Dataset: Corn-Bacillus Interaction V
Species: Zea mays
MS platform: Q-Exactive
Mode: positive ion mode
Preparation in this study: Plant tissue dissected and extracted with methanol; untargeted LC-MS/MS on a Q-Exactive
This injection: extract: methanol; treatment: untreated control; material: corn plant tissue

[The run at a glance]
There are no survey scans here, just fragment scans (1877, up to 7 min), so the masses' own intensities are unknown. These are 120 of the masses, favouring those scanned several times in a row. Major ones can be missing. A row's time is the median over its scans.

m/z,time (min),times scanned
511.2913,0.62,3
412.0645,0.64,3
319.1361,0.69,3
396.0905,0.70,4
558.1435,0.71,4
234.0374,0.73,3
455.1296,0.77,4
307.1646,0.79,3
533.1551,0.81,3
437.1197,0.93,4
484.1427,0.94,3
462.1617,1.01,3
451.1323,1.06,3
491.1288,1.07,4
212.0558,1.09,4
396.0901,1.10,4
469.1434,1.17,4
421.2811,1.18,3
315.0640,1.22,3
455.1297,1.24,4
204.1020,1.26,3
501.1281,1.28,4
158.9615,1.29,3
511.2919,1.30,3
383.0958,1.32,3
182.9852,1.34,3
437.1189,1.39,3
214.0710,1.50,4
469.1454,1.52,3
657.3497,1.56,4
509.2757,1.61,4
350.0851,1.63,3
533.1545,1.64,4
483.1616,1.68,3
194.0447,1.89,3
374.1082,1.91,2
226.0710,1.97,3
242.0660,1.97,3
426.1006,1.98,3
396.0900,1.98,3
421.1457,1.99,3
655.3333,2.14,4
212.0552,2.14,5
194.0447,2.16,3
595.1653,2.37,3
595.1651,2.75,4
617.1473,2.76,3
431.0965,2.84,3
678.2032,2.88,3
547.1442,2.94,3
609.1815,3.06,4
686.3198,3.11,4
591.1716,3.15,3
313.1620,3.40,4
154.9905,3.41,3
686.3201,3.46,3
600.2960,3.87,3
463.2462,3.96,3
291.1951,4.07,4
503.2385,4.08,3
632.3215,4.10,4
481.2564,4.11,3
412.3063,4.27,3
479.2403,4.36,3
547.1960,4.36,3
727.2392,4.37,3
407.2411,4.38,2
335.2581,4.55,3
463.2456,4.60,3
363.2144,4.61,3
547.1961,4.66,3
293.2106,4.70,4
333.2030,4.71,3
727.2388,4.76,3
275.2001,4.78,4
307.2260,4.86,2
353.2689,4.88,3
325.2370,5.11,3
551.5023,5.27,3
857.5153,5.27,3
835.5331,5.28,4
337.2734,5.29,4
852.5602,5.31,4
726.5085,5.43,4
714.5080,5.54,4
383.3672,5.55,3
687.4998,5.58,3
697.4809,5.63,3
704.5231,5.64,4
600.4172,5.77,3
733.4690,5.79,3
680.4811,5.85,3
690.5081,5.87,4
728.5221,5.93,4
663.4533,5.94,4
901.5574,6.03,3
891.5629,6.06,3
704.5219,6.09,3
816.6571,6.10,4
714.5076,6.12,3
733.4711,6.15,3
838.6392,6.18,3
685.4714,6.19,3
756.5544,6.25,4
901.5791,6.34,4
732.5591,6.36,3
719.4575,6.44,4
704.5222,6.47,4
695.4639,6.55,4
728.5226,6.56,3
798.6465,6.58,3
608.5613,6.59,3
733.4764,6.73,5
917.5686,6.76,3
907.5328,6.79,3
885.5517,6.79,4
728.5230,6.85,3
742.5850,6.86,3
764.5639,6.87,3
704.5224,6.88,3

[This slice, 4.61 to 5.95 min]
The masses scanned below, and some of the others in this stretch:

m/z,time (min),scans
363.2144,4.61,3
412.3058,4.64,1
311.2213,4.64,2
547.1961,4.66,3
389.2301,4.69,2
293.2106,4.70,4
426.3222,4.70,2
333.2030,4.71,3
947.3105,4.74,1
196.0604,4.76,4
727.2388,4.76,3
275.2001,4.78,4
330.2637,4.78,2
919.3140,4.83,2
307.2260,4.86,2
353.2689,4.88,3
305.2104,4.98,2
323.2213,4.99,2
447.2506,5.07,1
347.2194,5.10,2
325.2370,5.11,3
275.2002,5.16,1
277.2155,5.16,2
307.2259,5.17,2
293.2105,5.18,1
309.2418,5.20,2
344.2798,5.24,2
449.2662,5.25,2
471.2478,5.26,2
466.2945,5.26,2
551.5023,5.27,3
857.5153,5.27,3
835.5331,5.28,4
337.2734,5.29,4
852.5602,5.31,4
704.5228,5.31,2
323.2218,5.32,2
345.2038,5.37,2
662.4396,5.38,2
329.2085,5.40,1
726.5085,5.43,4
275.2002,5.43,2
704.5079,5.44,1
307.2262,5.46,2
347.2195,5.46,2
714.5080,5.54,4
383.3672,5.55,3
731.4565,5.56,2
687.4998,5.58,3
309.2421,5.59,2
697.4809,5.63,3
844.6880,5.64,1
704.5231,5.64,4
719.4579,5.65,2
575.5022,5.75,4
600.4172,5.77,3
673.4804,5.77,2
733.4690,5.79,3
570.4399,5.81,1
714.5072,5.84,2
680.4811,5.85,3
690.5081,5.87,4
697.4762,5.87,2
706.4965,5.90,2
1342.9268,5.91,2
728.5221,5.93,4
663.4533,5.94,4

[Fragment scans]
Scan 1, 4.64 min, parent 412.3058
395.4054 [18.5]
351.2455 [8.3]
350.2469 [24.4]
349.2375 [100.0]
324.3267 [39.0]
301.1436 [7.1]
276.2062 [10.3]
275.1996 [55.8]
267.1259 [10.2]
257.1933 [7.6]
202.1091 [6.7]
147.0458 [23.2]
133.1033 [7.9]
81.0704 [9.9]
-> The ion is C23H42NO5+.
Peak assignments:
  81.0704 = C6H9+
  324.3267 = C21H42NO+
  349.2375 = C21H33O4+
  350.2469 = C21H34O4+•
Structure candidates for C23H38O5 [M+NH4]+, most likely first:
  25% Gemeprost, CCCCC(C)(C)C(O)C=CC1C(O)CC(=O)C1CCCCC=CC(=O)OC
  75% other

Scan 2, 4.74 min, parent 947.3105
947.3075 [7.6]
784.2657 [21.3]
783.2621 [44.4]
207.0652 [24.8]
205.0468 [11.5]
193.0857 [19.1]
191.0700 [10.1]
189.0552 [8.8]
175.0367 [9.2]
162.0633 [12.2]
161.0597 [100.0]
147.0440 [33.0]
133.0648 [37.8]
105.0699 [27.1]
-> Low-mass fragments fit 105.0699 C8H9+. No confident formula. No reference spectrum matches.

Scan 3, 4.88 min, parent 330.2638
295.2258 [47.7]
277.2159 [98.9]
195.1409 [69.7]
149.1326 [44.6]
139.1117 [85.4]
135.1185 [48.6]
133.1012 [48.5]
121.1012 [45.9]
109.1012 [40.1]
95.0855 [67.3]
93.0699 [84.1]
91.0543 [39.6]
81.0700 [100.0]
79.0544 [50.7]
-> The ion is C18H36NO4+.
Peak assignments:
  79.0544 = C6H7+
  81.0700 = C6H9+
  91.0543 = C7H7+
  93.0699 = C7H9+
  95.0855 = C7H11+
  109.1012 = C8H13+
  121.1012 = C9H13+
  133.1012 = C10H13+
  139.1117 = C9H15O+
  149.1326 = C11H17+
  277.2159 = C18H29O2+
  295.2258 = C18H31O3+

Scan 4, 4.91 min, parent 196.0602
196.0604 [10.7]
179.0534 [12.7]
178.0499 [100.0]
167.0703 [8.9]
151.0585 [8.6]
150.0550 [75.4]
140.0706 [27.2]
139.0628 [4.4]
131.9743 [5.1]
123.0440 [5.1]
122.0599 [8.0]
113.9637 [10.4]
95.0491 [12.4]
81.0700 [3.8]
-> C9H10NO4+; most likely C9H9NO4 as [M+H]+. No structure assigned.
Peak assignments:
  95.0491 = C6H7O+
  122.0599 = C7H8NO+
  123.0440 = C7H7O2+
  140.0706 = C7H10NO2+
  150.0550 = C8H8NO2+
  178.0499 = C9H8NO3+
  196.0604 = precursor
Structure candidates for C9H9NO4 [M+H]+, most likely first:
  42% 2-Hydroxy-7-methoxy-2H-1,4-benzoxazin-3(4H)-one, COc1ccc2c(c1)OC(O)C(=O)N2
  58% other

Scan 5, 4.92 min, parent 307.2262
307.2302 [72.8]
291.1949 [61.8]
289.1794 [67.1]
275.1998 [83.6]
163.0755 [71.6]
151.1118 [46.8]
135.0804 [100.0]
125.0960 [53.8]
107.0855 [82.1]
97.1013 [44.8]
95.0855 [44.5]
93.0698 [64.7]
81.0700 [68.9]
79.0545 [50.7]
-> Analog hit: FA 18:3;O2 | [M+H-H2O]+ | delta +14.0157 | +CH2. That gives C19H31O3+. The link is tentative.
Peak assignments:
  79.0545 = C6H7+
  81.0700 = C6H9+
  93.0698 = C7H9+
  95.0855 = C7H11+
  97.1013 = C7H13+
  107.0855 = C8H11+
  125.0960 = C8H13O+
  135.0804 = C9H11O+
  151.1118 = C10H15O+
  275.1998 = C18H27O2+
  307.2302 = precursor

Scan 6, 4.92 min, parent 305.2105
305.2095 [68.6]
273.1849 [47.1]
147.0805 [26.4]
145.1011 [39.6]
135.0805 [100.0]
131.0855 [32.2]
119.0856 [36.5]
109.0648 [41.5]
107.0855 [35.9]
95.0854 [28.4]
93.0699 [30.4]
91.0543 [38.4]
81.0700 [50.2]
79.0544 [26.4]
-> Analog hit: FA 18:3;O2 | [M+H-H2O]+ | delta +12.0000 | +C. That gives C19H29O3+. The formula is firmer than the structure.
Peak assignments:
  79.0544 = C6H7+
  81.0700 = C6H9+
  91.0543 = C7H7+
  93.0699 = C7H9+
  95.0854 = C7H11+
  107.0855 = C8H11+
  109.0648 = C7H9O+
  119.0856 = C9H11+
  131.0855 = C10H11+
  135.0805 = C9H11O+
  145.1011 = C11H13+
  147.0805 = C10H11O+
  305.2095 = precursor

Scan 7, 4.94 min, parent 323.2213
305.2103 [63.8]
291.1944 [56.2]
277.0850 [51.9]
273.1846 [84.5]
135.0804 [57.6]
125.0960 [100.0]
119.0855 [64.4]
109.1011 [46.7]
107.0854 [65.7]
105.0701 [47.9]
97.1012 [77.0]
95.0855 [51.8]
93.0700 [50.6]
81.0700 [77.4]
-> The ion is C19H31O4+.
Peak assignments:
  81.0700 = C6H9+
  93.0700 = C7H9+
  95.0855 = C7H11+
  97.1012 = C7H13+
  105.0701 = C8H9+
  107.0854 = C8H11+
  109.1011 = C8H13+
  119.0855 = C9H11+
  125.0960 = C8H13O+
  135.0804 = C9H11O+
  273.1846 = C18H25O2+
  291.1944 = C18H27O3+
  305.2103 = C19H29O3+

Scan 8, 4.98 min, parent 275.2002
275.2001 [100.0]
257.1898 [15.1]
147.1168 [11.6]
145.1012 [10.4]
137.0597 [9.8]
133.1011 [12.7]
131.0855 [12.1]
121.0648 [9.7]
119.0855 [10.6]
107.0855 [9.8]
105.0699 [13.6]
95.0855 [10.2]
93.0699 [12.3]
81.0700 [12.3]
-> The ion is C18H27O2+.
Peak assignments:
  81.0700 = C6H9+
  93.0699 = C7H9+
  95.0855 = C7H11+
  105.0699 = C8H9+
  107.0855 = C8H11+
  119.0855 = C9H11+
  121.0648 = C8H9O+
  131.0855 = C10H11+
  133.1011 = C10H13+
  137.0597 = C8H9O2+
  145.1012 = C11H13+
  147.1168 = C11H15+
  257.1898 = C18H25O+
  275.2001 = precursor

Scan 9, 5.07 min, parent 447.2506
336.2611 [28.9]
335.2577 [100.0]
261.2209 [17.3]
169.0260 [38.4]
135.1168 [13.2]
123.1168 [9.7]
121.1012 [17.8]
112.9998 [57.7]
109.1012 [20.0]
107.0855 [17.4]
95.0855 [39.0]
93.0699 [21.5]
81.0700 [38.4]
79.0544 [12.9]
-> C22H40O7P+; most likely C22H39O7P as [M+H]+. No structure assigned. Class: Glycerophospholipids.
Peak assignments:
  79.0544 = C6H7+
  81.0700 = C6H9+
  93.0699 = C7H9+
  95.0855 = C7H11+
  107.0855 = C8H11+
  109.1012 = C8H13+
  112.9998 = CH6O4P+
  121.1012 = C9H13+
  123.1168 = C9H15+
  135.1168 = C10H15+
  169.0260 = C4H10O5P+
  261.2209 = C18H29O+
  335.2577 = C21H35O3+
Structure candidates for C22H39O7P [M+H]+, most likely first:
  11% CCC=CCC=CCC=CCCCCCCCC(=O)OCC(O)COP(=O)(O)OC (in silico)
  4% CCC=CCC=CCC=CCCCCCCCC(=O)OC(CO)COP(=O)(O)OC (in silico)
  85% other

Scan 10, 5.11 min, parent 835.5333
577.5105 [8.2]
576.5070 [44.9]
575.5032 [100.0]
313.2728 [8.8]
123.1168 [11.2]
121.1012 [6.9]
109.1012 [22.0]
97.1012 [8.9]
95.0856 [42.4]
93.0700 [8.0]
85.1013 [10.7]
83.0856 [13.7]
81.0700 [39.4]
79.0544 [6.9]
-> C43H80O13P+; most likely C43H79O13P as [M+H]+. No structure assigned. Class: Glycerophospholipids.
Peak assignments:
  79.0544 = C6H7+
  81.0700 = C6H9+
  83.0856 = C6H11+
  85.1013 = C6H13+
  93.0700 = C7H9+
  95.0856 = C7H11+
  97.1012 = C7H13+
  109.1012 = C8H13+
  121.1012 = C9H13+
  123.1168 = C9H15+
  313.2728 = C19H37O3+
  575.5032 = C37H67O4+

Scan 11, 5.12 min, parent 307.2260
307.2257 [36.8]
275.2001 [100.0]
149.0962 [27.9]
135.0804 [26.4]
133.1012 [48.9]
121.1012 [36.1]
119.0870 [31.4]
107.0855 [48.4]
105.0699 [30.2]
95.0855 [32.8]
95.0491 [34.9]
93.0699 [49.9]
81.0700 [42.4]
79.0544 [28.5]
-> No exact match. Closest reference: FA 18:2;O3 ([M+H-2H2O]+ 293.2111), shifted by +14.0157 (+CH2). Ion formula C19H31O3+. Suggests one more CH2 (methylated form or homolog). Treat the relationship as a lead only.
Peak assignments:
  79.0544 = C6H7+
  81.0700 = C6H9+
  93.0699 = C7H9+
  95.0491 = C6H7O+
  95.0855 = C7H11+
  105.0699 = C8H9+
  107.0855 = C8H11+
  121.1012 = C9H13+
  133.1012 = C10H13+
  135.0804 = C9H11O+
  149.0962 = C10H13O+
  275.2001 = C18H27O2+
  307.2257 = precursor

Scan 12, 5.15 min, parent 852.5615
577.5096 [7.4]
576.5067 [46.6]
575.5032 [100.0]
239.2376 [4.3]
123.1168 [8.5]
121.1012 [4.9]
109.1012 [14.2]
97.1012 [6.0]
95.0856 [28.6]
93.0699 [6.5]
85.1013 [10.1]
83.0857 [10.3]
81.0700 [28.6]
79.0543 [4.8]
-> Appears at about the same time as scan 10, and the two masses fit one molecule, C43H79O13P, as [M+H]+ there and [M+NH4]+ here. PI 34:2, C43H79O13P, [M+NH4]+; phosphatidylinositol by its class-specific fragments.
Peak assignments:
  79.0543 = C6H7+
  81.0700 = C6H9+
  83.0857 = C6H11+
  85.1013 = C6H13+
  93.0699 = C7H9+
  95.0856 = C7H11+
  97.1012 = C7H13+
  109.1012 = C8H13+
  121.1012 = C9H13+
  123.1168 = C9H15+
  239.2376 = C16H31O+
  575.5032 = C37H67O4+

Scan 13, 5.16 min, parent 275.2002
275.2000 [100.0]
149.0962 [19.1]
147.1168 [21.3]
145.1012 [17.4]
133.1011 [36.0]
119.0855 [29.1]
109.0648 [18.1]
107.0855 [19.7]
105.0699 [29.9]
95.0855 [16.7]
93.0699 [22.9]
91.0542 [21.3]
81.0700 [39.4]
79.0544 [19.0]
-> The ion is C18H27O2+. Class: Fatty Acyls. May be an in-source fragment.
Peak assignments:
  79.0544 = C6H7+
  81.0700 = C6H9+
  91.0542 = C7H7+
  93.0699 = C7H9+
  95.0855 = C7H11+
  105.0699 = C8H9+
  107.0855 = C8H11+
  109.0648 = C7H9O+
  119.0855 = C9H11+
  133.1011 = C10H13+
  145.1012 = C11H13+
  147.1168 = C11H15+
  149.0962 = C10H13O+
  275.2000 = precursor

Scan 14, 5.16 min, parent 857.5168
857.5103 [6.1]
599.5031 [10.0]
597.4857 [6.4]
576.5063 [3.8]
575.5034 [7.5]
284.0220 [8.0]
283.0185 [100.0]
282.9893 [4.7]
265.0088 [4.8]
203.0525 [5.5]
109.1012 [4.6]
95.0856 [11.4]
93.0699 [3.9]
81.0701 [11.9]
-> Appears at about the same time as scan 12, and together they fit one molecule, C43H79O13P, as [M+NH4]+ there and [M+Na]+ here. Lipid PI 34:2 (C43H79O13P, [M+Na]+); chains and positions are not fixed.
Peak assignments:
  81.0701 = C6H9+
  95.0856 = C7H11+
  109.1012 = C8H13+
  203.0525 = C6H12NaO6+
  265.0088 = C6H11NaO8P+
  283.0185 = C6H13NaO9P+
  857.5103 = precursor

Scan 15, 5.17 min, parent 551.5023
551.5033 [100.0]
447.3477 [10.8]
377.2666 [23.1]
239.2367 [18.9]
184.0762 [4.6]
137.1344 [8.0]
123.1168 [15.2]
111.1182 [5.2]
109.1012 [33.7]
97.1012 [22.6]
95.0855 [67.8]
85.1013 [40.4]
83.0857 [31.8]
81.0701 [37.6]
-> The ion is C35H67O4+. Class: Glycerolipids.
Peak assignments:
  81.0701 = C6H9+
  83.0857 = C6H11+
  85.1013 = C6H13+
  95.0855 = C7H11+
  97.1012 = C7H13+
  109.1012 = C8H13+
  123.1168 = C9H15+
  239.2367 = C16H31O+
  551.5033 = precursor

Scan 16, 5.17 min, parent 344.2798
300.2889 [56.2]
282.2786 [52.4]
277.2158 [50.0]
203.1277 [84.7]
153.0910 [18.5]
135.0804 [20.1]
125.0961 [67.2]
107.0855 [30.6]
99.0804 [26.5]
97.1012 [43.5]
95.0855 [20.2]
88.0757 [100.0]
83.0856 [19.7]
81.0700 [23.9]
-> The ion is C19H38NO4+.
Peak assignments:
  81.0700 = C6H9+
  83.0856 = C6H11+
  95.0855 = C7H11+
  97.1012 = C7H13+
  99.0804 = C6H11O+
  107.0855 = C8H11+
  125.0961 = C8H13O+
  135.0804 = C9H11O+
  153.0910 = C9H13O2+
  203.1277 = C10H19O4+
  277.2158 = C18H29O2+
  282.2786 = C18H36NO+
  300.2889 = C18H38NO2+

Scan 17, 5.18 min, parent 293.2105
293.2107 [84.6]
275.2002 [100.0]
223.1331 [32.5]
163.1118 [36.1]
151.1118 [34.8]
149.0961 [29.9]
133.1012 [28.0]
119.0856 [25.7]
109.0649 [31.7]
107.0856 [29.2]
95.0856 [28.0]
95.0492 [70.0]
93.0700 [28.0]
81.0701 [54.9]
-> The ion is C18H29O3+. May be an in-source fragment.
Peak assignments:
  81.0701 = C6H9+
  93.0700 = C7H9+
  95.0492 = C6H7O+
  95.0856 = C7H11+
  107.0856 = C8H11+
  109.0649 = C7H9O+
  119.0856 = C9H11+
  133.1012 = C10H13+
  149.0961 = C10H13O+
  151.1118 = C10H15O+
  163.1118 = C11H15O+
  223.1331 = C13H19O3+
  275.2002 = C18H27O2+
  293.2107 = precursor

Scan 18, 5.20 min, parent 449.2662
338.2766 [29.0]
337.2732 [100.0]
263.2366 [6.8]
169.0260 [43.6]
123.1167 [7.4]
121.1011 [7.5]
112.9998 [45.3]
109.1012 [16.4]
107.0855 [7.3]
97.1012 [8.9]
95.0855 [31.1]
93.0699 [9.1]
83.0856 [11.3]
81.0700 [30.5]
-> C22H42O7P+; most likely C22H41O7P as [M+H]+. No structure assigned. Class: Glycerophospholipids.
Peak assignments:
  81.0700 = C6H9+
  83.0856 = C6H11+
  93.0699 = C7H9+
  95.0855 = C7H11+
  97.1012 = C7H13+
  107.0855 = C8H11+
  109.1012 = C8H13+
  112.9998 = CH6O4P+
  121.1011 = C9H13+
  123.1167 = C9H15+
  169.0260 = C4H10O5P+
  263.2366 = C18H31O+
  337.2732 = C21H37O3+
Structure candidates for C22H41O7P [M+H]+, most likely first:
  44% CCCCCC=CCC=CCCCCCCCC(=O)OCC(O)COP(=O)(O)OC
  5% CCCCCC=CCC=CCCCCCCCC(=O)OC(CO)COP(=O)(O)OC (in silico)
  51% other

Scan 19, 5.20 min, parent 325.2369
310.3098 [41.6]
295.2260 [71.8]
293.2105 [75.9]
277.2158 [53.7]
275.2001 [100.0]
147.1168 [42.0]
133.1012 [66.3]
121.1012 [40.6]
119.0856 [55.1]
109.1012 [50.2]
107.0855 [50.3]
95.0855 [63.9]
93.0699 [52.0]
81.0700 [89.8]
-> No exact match. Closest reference: FA 18:2;O3 ([M+H-H2O]+ 311.2217), shifted by +14.0157 (+CH2). Ion formula C19H33O4+. The link is tentative.
Peak assignments:
  81.0700 = C6H9+
  93.0699 = C7H9+
  95.0855 = C7H11+
  107.0855 = C8H11+
  109.1012 = C8H13+
  119.0856 = C9H11+
  121.1012 = C9H13+
  133.1012 = C10H13+
  147.1168 = C11H15+
  275.2001 = C18H27O2+
  293.2105 = C18H29O3+

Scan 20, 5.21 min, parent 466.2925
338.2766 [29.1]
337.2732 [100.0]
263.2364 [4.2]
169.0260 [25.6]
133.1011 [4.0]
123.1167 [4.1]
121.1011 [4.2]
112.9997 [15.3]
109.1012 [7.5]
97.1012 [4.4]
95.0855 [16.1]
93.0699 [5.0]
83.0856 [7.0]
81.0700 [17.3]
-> Appears at about the same time as scan 18, and the two masses fit one molecule, C22H41O7P, as [M+H]+ there and [M+NH4]+ here. [M+NH4]+ of C22H41O7P; a weak lead is CCCCCC=CCC=CCCCCCCCC(=O)OCC(O)COP(=O)(O)OC or something close to it. Class: Glycerophospholipids.
Peak assignments:
  81.0700 = C6H9+
  83.0856 = C6H11+
  93.0699 = C7H9+
  95.0855 = C7H11+
  97.1012 = C7H13+
  109.1012 = C8H13+
  112.9997 = CH6O4P+
  121.1011 = C9H13+
  123.1167 = C9H15+
  169.0260 = C4H10O5P+
  263.2364 = C18H31O+
  337.2732 = C21H37O3+

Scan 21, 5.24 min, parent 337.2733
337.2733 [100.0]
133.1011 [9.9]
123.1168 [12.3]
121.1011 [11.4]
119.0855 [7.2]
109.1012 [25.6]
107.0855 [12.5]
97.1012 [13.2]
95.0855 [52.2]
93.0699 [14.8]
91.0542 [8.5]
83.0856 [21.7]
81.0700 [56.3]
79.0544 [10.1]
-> The ion is C21H37O3+.
Peak assignments:
  79.0544 = C6H7+
  81.0700 = C6H9+
  83.0856 = C6H11+
  91.0542 = C7H7+
  93.0699 = C7H9+
  95.0855 = C7H11+
  97.1012 = C7H13+
  107.0855 = C8H11+
  109.1012 = C8H13+
  119.0855 = C9H11+
  121.1011 = C9H13+
  123.1168 = C9H15+
  133.1011 = C10H13+
  337.2733 = precursor

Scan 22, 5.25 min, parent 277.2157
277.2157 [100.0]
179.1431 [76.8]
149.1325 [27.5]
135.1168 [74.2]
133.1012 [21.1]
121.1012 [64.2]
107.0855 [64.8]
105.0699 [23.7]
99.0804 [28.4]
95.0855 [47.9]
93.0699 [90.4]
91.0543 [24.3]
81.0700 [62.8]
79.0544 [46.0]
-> The ion is C18H29O2+.
Peak assignments:
  79.0544 = C6H7+
  81.0700 = C6H9+
  91.0543 = C7H7+
  93.0699 = C7H9+
  95.0855 = C7H11+
  99.0804 = C6H11O+
  105.0699 = C8H9+
  107.0855 = C8H11+
  121.1012 = C9H13+
  133.1012 = C10H13+
  135.1168 = C10H15+
  149.1325 = C11H17+
  179.1431 = C12H19O+
  277.2157 = precursor

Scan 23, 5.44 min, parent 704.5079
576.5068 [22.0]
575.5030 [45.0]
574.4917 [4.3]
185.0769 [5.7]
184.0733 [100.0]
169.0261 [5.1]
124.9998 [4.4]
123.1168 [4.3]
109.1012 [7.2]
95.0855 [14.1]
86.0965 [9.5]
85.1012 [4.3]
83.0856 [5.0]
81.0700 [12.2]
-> Low-mass fragments fit 109.1012 C8H13+, 95.0855 C7H11+, 86.0965 C5H12N+, 81.0700 C6H9+. Ranked ion formulas (unconfirmed): C39H71NNaO8+, score 0.12. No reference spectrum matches.

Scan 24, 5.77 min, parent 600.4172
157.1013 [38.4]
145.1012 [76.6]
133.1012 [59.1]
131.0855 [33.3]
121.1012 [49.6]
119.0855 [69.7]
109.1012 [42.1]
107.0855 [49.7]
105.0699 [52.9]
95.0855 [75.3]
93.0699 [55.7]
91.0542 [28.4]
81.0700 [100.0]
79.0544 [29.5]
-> Low-mass fragments fit 157.1013 C12H13+, 145.1012 C11H13+, 133.1012 C10H13+, 131.0855 C10H11+, 121.1012 C9H13+, 119.0855 C9H11+, 109.1012 C8H13+, 107.0855 C8H11+, 105.0699 C8H9+, 95.0855 C7H11+, 93.0699 C7H9+, 91.0542 C7H7+, 81.0700 C6H9+, 79.0544 C6H7+. Ranked ion formulas (unconfirmed): C36H59NO4P+, score 0.23. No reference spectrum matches.

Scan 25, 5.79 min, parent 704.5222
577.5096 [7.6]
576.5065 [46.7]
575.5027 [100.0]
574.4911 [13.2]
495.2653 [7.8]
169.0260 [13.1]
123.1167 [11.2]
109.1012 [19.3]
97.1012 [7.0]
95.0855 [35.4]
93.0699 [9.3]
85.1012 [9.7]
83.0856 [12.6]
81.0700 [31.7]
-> C38H75NO8P+; most likely C38H71O8P as [M+NH4]+. No structure assigned. Class: Glycerophospholipids.
Peak assignments:
  81.0700 = C6H9+
  83.0856 = C6H11+
  85.1012 = C6H13+
  93.0699 = C7H9+
  95.0855 = C7H11+
  97.1012 = C7H13+
  109.1012 = C8H13+
  123.1167 = C9H15+
  169.0260 = C4H10O5P+
  575.5027 = C37H67O4+

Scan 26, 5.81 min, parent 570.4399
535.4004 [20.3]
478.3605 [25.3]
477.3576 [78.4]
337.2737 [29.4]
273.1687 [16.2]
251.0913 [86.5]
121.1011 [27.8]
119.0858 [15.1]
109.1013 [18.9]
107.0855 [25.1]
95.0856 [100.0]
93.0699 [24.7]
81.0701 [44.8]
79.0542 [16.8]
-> Low-mass fragments fit 121.1011 C9H13+, 119.0858 C9H11+, 109.1013 C8H13+, 107.0855 C8H11+, 95.0856 C7H11+, 93.0699 C7H9+, 81.0701 C6H9+, 79.0542 C6H7+. No confident formula. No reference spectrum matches.

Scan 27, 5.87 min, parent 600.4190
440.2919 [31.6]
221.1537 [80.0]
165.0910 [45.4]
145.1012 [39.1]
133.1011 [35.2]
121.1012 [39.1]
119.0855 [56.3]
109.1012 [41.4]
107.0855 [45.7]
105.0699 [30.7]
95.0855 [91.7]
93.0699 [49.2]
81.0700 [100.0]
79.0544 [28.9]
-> Low-mass fragments fit 145.1012 C11H13+, 133.1011 C10H13+, 121.1012 C9H13+, 119.0855 C9H11+, 109.1012 C8H13+, 107.0855 C8H11+, 105.0699 C8H9+, 95.0855 C7H11+, 93.0699 C7H9+, 81.0700 C6H9+, 79.0544 C6H7+. No confident formula. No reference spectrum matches.

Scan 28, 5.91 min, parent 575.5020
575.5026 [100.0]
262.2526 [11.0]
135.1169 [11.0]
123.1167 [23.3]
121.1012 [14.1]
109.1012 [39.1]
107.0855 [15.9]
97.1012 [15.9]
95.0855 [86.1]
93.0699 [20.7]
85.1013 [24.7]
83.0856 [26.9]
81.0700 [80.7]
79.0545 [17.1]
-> Ranked ion formulas (unconfirmed): C37H67O4+, score 0.85. If C37H67O4+: assigned product ions: 135.1169 C10H15+, 123.1167 C9H15+, 121.1012 C9H13+, 109.1012 C8H13+, 107.0855 C8H11+, 97.1012 C7H13+, 95.0855 C7H11+, 93.0699 C7H9+, 85.1013 C6H13+, 83.0856 C6H11+, 81.0700 C6H9+, 79.0545 C6H7+. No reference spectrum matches.

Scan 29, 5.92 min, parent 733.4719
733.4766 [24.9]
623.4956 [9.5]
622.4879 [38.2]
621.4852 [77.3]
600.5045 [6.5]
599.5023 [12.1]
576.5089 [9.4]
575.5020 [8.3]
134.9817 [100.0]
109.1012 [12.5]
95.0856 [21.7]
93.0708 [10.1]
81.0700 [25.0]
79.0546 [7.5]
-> Low-mass fragments fit 109.1012 C8H13+, 95.0856 C7H11+, 81.0700 C6H9+, 79.0546 C6H7+. No confident formula. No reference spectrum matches.

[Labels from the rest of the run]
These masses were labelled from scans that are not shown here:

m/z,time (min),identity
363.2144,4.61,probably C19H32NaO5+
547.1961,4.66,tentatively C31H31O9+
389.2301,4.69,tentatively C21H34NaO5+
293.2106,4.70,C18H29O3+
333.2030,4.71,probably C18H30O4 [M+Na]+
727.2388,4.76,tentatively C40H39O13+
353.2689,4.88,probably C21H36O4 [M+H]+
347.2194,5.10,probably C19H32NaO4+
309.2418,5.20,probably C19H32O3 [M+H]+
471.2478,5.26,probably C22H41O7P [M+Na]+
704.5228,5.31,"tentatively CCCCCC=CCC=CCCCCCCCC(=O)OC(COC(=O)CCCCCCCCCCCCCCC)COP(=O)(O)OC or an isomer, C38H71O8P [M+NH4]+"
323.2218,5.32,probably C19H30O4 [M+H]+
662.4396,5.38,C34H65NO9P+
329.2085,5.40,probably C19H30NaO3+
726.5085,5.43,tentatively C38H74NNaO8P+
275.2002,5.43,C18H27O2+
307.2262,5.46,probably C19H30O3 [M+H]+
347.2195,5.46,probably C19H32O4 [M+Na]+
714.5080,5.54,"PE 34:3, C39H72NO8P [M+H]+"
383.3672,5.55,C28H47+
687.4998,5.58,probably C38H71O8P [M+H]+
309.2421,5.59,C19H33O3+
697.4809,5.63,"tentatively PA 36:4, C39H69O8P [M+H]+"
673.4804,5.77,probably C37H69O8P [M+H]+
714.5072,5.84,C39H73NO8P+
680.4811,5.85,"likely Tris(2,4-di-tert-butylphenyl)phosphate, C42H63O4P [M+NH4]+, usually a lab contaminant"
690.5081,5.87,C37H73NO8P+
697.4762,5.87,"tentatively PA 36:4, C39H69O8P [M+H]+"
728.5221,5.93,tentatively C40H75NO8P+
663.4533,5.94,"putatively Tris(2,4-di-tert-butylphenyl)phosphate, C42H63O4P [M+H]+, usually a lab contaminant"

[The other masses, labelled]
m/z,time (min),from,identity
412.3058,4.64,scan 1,C23H42NO5+
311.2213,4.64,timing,probably [M+H]+ of the molecule that gives 333.2030 (C18H30O4)
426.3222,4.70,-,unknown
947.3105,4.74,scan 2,unknown
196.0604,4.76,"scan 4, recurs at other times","probably C9H9NO4 [M+H]+ (perhaps background, or a peak's tail)"
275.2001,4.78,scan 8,C18H27O2+
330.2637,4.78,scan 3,C18H36NO4+
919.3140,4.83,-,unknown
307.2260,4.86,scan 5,C19H31O3+
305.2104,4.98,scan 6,C19H29O3+
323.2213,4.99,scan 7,C19H31O4+
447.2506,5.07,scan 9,probably C22H39O7P [M+H]+
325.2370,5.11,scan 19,C19H33O4+
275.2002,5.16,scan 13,C18H27O2+
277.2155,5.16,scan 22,C18H29O2+
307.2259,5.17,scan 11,C19H31O3+
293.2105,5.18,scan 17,C18H29O3+
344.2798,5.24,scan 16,C19H38NO4+
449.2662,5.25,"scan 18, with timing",probably [M+H]+ of the molecule that gives 466.2945 (tentatively CCCCCC=CCC=CCCCCCCCC(=O)OCC(O)COP(=O)(O)OC or an isomer)
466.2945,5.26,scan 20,"tentatively CCCCCC=CCC=CCCCCCCCC(=O)OCC(O)COP(=O)(O)OC or an isomer, C22H41O7P [M+NH4]+"
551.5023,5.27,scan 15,C35H67O4+
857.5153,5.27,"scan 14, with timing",probably [M+Na]+ of the molecule that gives 852.5602 (PI 34:2)
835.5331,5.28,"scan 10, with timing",probably [M+H]+ of the molecule that gives 852.5602 (PI 34:2)
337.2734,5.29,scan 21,C21H37O3+
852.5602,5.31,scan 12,"PI 34:2, C43H79O13P [M+NH4]+"
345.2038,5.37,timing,probably [M+Na]+ of the molecule that gives 323.2218 (C19H30O4)
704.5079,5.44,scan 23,unknown
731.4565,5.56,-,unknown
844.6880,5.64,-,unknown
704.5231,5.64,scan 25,probably C38H71O8P [M+NH4]+
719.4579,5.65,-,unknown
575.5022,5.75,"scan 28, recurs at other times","unknown (perhaps background, or a peak's tail)"
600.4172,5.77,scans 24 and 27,unknown
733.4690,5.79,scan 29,unknown
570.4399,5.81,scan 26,unknown
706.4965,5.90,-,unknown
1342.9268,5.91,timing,"probably [2M+NH4]+ of the molecule that gives 663.4533 (putatively Tris(2,4-di-tert-butylphenyl)phosphate), usually a lab contaminant"

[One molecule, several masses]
- At 4.71 min, 2 masses probably come from one molecule, C18H30O4: 333.2030 [M+Na]+ and 311.2213 [M+H]+.
- At 5.26 min, 2 masses probably come from one molecule, tentatively CCCCCC=CCC=CCCCCCCCC(=O)OCC(O)COP(=O)(O)OC or an isomer (C22H41O7P): 466.2945 [M+NH4]+ and 449.2662 [M+H]+.
- At 5.31 min, 3 masses probably come from one molecule, PI 34:2 (C43H79O13P): 852.5602 [M+NH4]+, 835.5331 [M+H]+ and 857.5153 [M+Na]+.
- At 5.32 min, 2 masses probably come from one molecule, C19H30O4: 323.2218 [M+H]+ and 345.2038 [M+Na]+.
- At 5.94 min, 2 masses probably come from one molecule, putatively Tris(2,4-di-tert-butylphenyl)phosphate (C42H63O4P), usually a lab contaminant: 663.4533 [M+H]+ and 1342.9268 [2M+NH4]+.